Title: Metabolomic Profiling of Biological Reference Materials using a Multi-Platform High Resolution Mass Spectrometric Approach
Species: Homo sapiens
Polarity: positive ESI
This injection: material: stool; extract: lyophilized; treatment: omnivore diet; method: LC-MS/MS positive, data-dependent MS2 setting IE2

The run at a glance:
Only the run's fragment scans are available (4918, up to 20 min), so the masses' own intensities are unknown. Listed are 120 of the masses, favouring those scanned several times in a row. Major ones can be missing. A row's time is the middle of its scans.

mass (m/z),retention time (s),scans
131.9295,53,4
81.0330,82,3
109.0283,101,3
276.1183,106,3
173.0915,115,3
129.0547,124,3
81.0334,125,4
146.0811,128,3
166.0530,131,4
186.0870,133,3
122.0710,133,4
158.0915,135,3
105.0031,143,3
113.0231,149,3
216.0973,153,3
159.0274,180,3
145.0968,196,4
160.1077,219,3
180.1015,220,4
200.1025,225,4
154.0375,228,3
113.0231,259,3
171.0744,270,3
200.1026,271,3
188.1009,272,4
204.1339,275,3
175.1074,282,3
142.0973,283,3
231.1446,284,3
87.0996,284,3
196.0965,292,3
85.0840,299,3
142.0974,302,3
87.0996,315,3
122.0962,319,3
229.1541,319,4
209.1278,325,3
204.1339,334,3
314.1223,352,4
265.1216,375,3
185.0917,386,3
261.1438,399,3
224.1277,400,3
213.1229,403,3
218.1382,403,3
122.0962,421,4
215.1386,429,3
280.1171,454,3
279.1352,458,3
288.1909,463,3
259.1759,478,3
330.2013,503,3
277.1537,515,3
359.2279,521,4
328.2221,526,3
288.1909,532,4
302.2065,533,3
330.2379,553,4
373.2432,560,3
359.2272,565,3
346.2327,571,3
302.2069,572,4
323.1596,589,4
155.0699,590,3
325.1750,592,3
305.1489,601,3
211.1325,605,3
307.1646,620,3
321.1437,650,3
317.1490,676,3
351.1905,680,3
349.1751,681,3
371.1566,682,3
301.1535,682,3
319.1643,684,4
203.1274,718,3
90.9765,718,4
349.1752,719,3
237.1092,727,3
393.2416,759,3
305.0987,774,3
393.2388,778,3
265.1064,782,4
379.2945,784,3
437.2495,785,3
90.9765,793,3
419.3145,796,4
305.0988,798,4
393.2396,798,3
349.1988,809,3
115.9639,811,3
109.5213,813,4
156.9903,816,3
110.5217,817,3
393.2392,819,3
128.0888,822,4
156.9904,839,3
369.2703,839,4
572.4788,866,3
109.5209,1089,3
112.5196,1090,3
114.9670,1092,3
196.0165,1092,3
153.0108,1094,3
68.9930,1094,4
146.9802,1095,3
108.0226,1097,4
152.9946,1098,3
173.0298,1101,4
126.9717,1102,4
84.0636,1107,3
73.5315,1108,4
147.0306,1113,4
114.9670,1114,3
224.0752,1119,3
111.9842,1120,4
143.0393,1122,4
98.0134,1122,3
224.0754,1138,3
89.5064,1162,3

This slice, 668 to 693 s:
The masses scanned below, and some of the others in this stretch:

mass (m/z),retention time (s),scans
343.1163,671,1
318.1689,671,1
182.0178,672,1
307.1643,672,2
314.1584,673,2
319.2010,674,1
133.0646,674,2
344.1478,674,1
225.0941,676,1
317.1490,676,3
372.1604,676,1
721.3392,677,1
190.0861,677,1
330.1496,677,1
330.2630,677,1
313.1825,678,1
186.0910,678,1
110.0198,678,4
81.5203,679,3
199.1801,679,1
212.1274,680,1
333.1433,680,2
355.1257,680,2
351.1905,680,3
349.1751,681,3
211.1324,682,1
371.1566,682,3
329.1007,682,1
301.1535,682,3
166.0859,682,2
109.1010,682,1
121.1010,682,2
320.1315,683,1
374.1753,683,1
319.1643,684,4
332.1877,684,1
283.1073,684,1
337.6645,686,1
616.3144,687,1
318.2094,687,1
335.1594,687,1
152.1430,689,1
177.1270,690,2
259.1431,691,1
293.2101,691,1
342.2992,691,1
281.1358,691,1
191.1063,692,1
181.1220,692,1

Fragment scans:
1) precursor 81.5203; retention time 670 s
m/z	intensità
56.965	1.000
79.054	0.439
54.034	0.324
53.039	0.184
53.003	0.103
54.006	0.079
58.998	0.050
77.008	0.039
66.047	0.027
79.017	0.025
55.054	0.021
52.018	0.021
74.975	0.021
Unassigned.

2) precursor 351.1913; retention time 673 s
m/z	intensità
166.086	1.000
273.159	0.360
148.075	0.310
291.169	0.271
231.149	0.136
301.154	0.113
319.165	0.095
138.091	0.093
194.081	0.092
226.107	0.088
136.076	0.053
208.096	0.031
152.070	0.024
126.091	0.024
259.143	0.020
Best ion formula, uncertain: C18H27N2O5+. Confidence 0.64.
Peak assignments:
136.076 = C8H10NO+
138.091 = C8H12NO+
148.075 = C9H10NO+
166.086 = C9H12NO2+ (loss of C9H15NO3)
194.081 = C10H12NO3+ (loss of C8H15NO2)
226.107 = C11H16NO4+ (loss of C7H11NO)
231.149 = C14H19N2O+ (loss of C4H8O4)
273.159 = C16H21N2O2+ (loss of C2H6O3)
291.169 = C16H23N2O3+ (loss of C2H4O2)
301.154 = C17H21N2O3+
319.165 = C17H23N2O4+ (loss of CH4O)

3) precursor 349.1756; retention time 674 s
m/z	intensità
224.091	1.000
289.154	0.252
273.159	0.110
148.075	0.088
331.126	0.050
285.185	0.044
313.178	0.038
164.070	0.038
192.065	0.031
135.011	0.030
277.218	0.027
Best ion formula, uncertain: C18H25N2O5+. A better scan would help confirm this. Confidence 0.66.
Peak assignments:
148.075 = C9H10NO+
224.091 = C11H14NO4+ (loss of C7H11NO)
273.159 = C16H21N2O2+ (loss of C2H4O3)
289.154 = C16H21N2O3+ (loss of C2H4O2)

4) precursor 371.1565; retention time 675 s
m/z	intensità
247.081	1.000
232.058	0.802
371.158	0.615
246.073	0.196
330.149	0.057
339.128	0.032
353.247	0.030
Unknown.

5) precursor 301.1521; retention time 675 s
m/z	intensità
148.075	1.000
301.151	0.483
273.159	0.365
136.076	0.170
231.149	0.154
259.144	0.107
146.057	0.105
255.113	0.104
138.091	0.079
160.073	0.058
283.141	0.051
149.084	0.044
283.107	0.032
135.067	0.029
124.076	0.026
Low-mass fragments fit 138.091 C8H12NO+, 136.076 C8H10NO+. Commonly read as 136.076 (tyrosine immonium), though other structures fit.

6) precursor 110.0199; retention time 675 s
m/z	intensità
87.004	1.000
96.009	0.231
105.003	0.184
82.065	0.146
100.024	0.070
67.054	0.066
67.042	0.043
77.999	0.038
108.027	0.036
Reads as inorganic or metal-containing ion. A better scan would help confirm this. Confidence 0.90.

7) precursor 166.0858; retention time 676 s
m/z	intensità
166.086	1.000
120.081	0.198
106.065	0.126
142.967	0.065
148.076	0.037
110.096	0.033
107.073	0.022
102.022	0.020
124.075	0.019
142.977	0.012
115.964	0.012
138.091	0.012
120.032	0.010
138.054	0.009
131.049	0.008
The ion is C9H12NO2+. Confidence 1.00.
Peak assignments:
106.065 = C7H8N+ (loss of C2H4O2)
107.073 = C7H9N+•
110.096 = C7H12N+ (loss of C2O2)
120.081 = C8H10N+ (loss of CH2O2)
124.075 = C7H10NO+ (loss of C2H2O)
138.054 = C7H8NO2+ (loss of C2H4)
138.091 = C8H12NO+ (loss of CO)
148.076 = C9H10NO+ (loss of H2O)
166.086 = C9H12NO2+ (precursor)

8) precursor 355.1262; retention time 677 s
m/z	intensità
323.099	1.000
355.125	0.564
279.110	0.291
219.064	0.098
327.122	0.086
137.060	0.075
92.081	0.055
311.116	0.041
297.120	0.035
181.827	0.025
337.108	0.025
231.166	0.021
Best ion formula, uncertain: C17H20N2NaO5+. Confidence 0.66.
Peak assignments:
137.060 = C8H9O2+
219.064 = C12H11O4+ (loss of C5H9N2NaO)
279.110 = C15H16N2NaO2+ (loss of C2H4O3)
323.099 = C16H16N2NaO4+ (loss of CH4O)
355.125 = C17H20N2NaO5+ (precursor)

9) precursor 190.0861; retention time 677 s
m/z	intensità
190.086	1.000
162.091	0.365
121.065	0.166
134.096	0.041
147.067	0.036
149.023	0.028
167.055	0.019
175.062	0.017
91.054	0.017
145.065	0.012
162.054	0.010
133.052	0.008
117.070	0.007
The ion is C11H12NO2+. Confidence 1.00.
Peak assignments:
91.054 = C7H7+ (loss of C4H5NO2)
121.065 = C8H9O+ (loss of C3H3NO)
134.096 = C9H12N+ (loss of C2O2)
162.091 = C10H12NO+ (loss of CO)
190.086 = C11H12NO2+ (precursor)

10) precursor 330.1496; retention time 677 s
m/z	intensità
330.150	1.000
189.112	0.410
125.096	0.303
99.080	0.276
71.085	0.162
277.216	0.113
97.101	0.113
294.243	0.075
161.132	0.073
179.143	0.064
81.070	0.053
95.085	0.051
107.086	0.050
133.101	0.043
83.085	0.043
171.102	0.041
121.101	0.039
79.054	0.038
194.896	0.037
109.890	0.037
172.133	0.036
Low-mass fragments fit 172.133 C9H18NO2+, 171.102 C9H15O3+, 161.132 C12H17+, 133.101 C10H13+, 125.096 C8H13O+, 121.101 C9H13+, 107.086 C8H11+, 99.080 C6H11O+, 97.101 C7H13+, 95.085 C7H11+, 83.085 C6H11+, 81.070 C6H9+, 79.054 C6H7+, 71.085 C5H11+.

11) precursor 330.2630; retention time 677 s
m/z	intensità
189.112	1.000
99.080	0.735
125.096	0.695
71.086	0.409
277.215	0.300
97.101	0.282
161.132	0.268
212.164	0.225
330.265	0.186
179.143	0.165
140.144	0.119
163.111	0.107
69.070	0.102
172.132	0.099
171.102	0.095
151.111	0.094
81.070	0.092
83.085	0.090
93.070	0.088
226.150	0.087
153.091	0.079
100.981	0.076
The ion is C18H36NO4+. Confidence 0.93.
Peak assignments:
69.070 = C5H9+
71.086 = C5H11+
81.070 = C6H9+
83.085 = C6H11+
93.070 = C7H9+
97.101 = C7H13+
99.080 = C6H11O+
125.096 = C8H13O+
140.144 = C9H18N+ (loss of C9H18O4)
151.111 = C10H15O+
153.091 = C9H13O2+
161.132 = C12H17+
163.111 = C11H15O+
171.102 = C9H15O3+ (loss of C9H21NO)
172.132 = C9H18NO2+ (loss of C9H18O2)
179.143 = C12H19O+
189.112 = C9H17O4+ (loss of C9H19N)
212.164 = C12H22NO2+ (loss of C6H14O2)
277.215 = C18H29O2+ (loss of 2 H2O + NH3)
330.265 = C18H36NO4+ (precursor)

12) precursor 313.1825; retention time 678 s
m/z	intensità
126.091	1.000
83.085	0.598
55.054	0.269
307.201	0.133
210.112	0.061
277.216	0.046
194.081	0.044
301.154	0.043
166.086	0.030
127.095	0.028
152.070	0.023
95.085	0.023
Low-mass fragments fit 126.091 C7H12NO+, 83.085 C6H11+, 55.054 C4H7+.

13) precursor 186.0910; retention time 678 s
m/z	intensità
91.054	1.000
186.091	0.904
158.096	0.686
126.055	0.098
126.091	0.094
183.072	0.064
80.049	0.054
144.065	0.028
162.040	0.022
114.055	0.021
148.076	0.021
The ion is C12H12NO+. Confidence 1.00.
Peak assignments:
80.049 = C5H6N+ (loss of C7H6O)
91.054 = C7H7+ (loss of C5H5NO)
158.096 = C11H12N+ (loss of CO)
186.091 = C12H12NO+ (precursor)

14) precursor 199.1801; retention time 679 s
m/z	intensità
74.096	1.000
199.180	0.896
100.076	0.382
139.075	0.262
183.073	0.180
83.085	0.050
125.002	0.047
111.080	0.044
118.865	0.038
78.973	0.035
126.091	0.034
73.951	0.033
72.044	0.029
C11H23N2O+; most likely C11H22N2O as [M+H]+. No structure assigned. Confidence 0.93. Likely class: Organic carbonic acids and derivatives.
Ranked candidates for C11H22N2O [M+H]+:
0.40 3-cyclohexyl-1,1-diethylurea, CCN(CC)C(=O)NC1CCCCC1
0.06 3-(cyclopentylmethyl)-1,1-diethylurea, CCN(CC)C(=O)NCC1CCCC1
0.54 none of these
Peak assignments:
74.096 = C4H12N+ (loss of C7H11NO)
83.085 = C6H11+ (loss of C5H12N2O)
100.076 = C5H10NO+ (loss of C6H13N)
111.080 = C7H11O+ (loss of C4H12N2)
199.180 = C11H23N2O+ (precursor)

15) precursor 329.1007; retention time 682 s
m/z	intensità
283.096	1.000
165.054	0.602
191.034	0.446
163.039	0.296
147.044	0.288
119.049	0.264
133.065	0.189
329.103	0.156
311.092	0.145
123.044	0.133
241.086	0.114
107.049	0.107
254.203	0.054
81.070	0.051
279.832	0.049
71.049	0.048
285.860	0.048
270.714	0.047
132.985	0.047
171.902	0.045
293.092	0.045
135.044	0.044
The ion is C18H17O6+. Confidence 1.00.
Peak assignments:
71.049 = C4H7O+
81.070 = C6H9+
107.049 = C7H7O+
119.049 = C8H7O+
123.044 = C7H7O2+
133.065 = C9H9O+ (loss of C9H8O5)
135.044 = C8H7O2+ (loss of C10H10O4)
147.044 = C9H7O2+ (loss of C9H10O4)
163.039 = C9H7O3+ (loss of C9H10O3)
165.054 = C9H9O3+ (loss of C9H8O3)
191.034 = C10H7O4+ (loss of C8H10O2)
241.086 = C15H13O3+ (loss of C3H4O3)
283.096 = C17H15O4+ (loss of CH2O2)
329.103 = C18H17O6+ (precursor)

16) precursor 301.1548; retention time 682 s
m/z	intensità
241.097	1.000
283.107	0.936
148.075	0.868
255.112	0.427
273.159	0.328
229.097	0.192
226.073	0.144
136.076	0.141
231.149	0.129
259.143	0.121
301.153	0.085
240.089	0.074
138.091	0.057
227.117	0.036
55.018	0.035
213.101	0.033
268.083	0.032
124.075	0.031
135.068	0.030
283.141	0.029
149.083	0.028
Best ion formula, uncertain: C17H21N2O3+. Confidence 0.66.
Peak assignments:
136.076 = C8H10NO+ (loss of C9H11NO2)
138.091 = C8H12NO+ (loss of C9H9NO2)
148.075 = C9H10NO+ (loss of C8H11NO2)
226.073 = C13H10N2O2+•
229.097 = C13H13N2O2+ (loss of C4H8O)
231.149 = C14H19N2O+ (loss of C3H2O2)
241.097 = C14H13N2O2+ (loss of C3H8O)
255.112 = C15H15N2O2+ (loss of C2H6O)
259.143 = C15H19N2O2+ (loss of C2H2O)
273.159 = C16H21N2O2+ (loss of CO)
301.153 = C17H21N2O3+ (precursor)

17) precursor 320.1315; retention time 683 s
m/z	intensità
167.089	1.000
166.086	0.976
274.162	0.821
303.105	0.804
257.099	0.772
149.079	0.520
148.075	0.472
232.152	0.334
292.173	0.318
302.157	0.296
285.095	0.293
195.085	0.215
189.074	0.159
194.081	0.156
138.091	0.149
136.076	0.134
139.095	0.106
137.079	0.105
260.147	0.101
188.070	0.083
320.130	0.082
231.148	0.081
Neutral losses: NH3 to 303.105, H2O + NH3 to 285.095. Low-mass fragments fit 138.091 C8H12NO+, 136.076 C8H10NO+.

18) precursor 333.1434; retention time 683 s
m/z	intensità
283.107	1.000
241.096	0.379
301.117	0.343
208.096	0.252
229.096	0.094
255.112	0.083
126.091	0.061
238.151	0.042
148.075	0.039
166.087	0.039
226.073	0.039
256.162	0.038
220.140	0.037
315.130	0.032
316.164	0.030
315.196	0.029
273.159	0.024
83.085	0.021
C17H21N2O5+; most likely C17H20N2O5 as [M+H]+. No structure assigned. Confidence 0.92.
Peak assignments:
126.091 = C7H12NO+
208.096 = C11H14NO3+ (loss of C6H7NO2)
229.096 = C13H13N2O2+ (loss of C4H8O3)
241.096 = C14H13N2O2+ (loss of C3H8O3)
255.112 = C15H15N2O2+ (loss of C2H6O3)
283.107 = C16H15N2O3+
301.117 = C16H17N2O4+ (loss of CH4O)

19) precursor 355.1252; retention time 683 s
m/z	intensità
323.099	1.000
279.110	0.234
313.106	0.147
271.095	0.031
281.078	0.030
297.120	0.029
Appears at about the same time as scan 18, and together they fit one molecule, C17H20N2O5, as [M+H]+ there and [M+Na]+ here. So this ion is probably C17H20N2NaO5+.
Peak assignments:
279.110 = C15H16N2NaO2+ (loss of C2H4O3)
323.099 = C16H16N2NaO4+ (loss of CH4O)

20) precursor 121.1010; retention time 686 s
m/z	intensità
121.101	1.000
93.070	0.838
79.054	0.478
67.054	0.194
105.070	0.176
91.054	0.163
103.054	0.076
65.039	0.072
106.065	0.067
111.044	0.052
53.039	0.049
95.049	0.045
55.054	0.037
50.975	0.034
The ion is C9H13+. Confidence 1.00.
Peak assignments:
53.039 = C4H5+ (loss of C5H8)
55.054 = C4H7+ (loss of C5H6)
65.039 = C5H5+ (loss of C4H8)
67.054 = C5H7+ (loss of C4H6)
79.054 = C6H7+ (loss of C3H6)
91.054 = C7H7+ (loss of C2H6)
93.070 = C7H9+ (loss of C2H4)
105.070 = C8H9+ (loss of CH4)
121.101 = C9H13+ (precursor)

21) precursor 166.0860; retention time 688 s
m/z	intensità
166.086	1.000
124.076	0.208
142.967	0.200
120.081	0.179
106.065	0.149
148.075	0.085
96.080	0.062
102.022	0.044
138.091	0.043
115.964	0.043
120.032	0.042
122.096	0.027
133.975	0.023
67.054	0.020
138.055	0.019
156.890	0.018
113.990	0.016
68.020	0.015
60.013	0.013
The ion is C9H12NO2+. Confidence 1.00.
Peak assignments:
67.054 = C5H7+ (loss of C4H5NO2)
96.080 = C6H10N+ (loss of C3H2O2)
106.065 = C7H8N+ (loss of C2H4O2)
120.081 = C8H10N+ (loss of CH2O2)
122.096 = C8H12N+ (loss of CO2)
124.076 = C7H10NO+ (loss of C2H2O)
138.055 = C7H8NO2+ (loss of C2H4)
138.091 = C8H12NO+ (loss of CO)
148.075 = C9H10NO+ (loss of H2O)
166.086 = C9H12NO2+ (precursor)

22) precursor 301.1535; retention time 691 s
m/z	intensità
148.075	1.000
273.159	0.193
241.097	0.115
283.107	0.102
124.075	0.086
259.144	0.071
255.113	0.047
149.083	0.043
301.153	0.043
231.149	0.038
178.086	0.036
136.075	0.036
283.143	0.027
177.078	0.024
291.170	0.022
The ion is C17H21N2O3+. Confidence 1.00.
Peak assignments:
124.075 = C7H10NO+ (loss of C10H11NO2)
148.075 = C9H10NO+ (loss of C8H11NO2)
241.097 = C14H13N2O2+ (loss of C3H8O)
255.113 = C15H15N2O2+ (loss of C2H6O)
259.144 = C15H19N2O2+ (loss of C2H2O)
273.159 = C16H21N2O2+ (loss of CO)
301.153 = C17H21N2O3+ (precursor)

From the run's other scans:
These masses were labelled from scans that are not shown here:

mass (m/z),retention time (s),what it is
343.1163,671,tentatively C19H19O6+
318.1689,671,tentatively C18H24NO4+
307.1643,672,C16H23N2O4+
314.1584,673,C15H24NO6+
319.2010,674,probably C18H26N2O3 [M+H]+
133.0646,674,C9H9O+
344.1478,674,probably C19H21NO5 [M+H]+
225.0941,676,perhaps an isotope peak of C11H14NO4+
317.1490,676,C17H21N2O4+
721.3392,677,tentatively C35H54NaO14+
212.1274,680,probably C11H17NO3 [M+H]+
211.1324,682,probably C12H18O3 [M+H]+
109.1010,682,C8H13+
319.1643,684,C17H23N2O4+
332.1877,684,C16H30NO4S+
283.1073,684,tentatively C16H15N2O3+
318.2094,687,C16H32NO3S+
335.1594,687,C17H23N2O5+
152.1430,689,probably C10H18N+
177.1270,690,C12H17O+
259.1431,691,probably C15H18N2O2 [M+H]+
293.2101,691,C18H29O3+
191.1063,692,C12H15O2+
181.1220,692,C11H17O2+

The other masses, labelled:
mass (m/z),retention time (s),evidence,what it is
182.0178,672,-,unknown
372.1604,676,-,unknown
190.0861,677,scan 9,C11H12NO2+
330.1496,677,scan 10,unknown
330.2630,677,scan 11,C18H36NO4+
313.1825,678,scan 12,unknown
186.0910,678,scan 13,C12H12NO+
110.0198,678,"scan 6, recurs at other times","probably an inorganic or metal-containing ion (perhaps background, or a peak's tail)"
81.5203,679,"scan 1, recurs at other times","unknown (perhaps background, or a peak's tail)"
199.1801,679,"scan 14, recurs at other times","probably C11H22N2O [M+H]+ (perhaps background, or a peak's tail)"
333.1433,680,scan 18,probably C17H20N2O5 [M+H]+
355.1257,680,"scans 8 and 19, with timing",probably [M+Na]+ of the molecule that gives 333.1433 (C17H20N2O5)
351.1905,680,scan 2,tentatively C18H27N2O5+
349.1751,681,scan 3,tentatively C18H25N2O5+
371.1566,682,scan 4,unknown
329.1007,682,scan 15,C18H17O6+
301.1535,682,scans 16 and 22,tentatively C17H21N2O3+
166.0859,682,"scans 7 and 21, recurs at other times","C9H12NO2+ (perhaps background, or a peak's tail)"
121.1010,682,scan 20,C9H13+
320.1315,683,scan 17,unknown
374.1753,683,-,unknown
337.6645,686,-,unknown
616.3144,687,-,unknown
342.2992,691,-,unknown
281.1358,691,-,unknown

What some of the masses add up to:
- At 680 s, 2 masses probably come from one molecule, C17H20N2O5: 333.1433 [M+H]+ and 355.1257 [M+Na]+.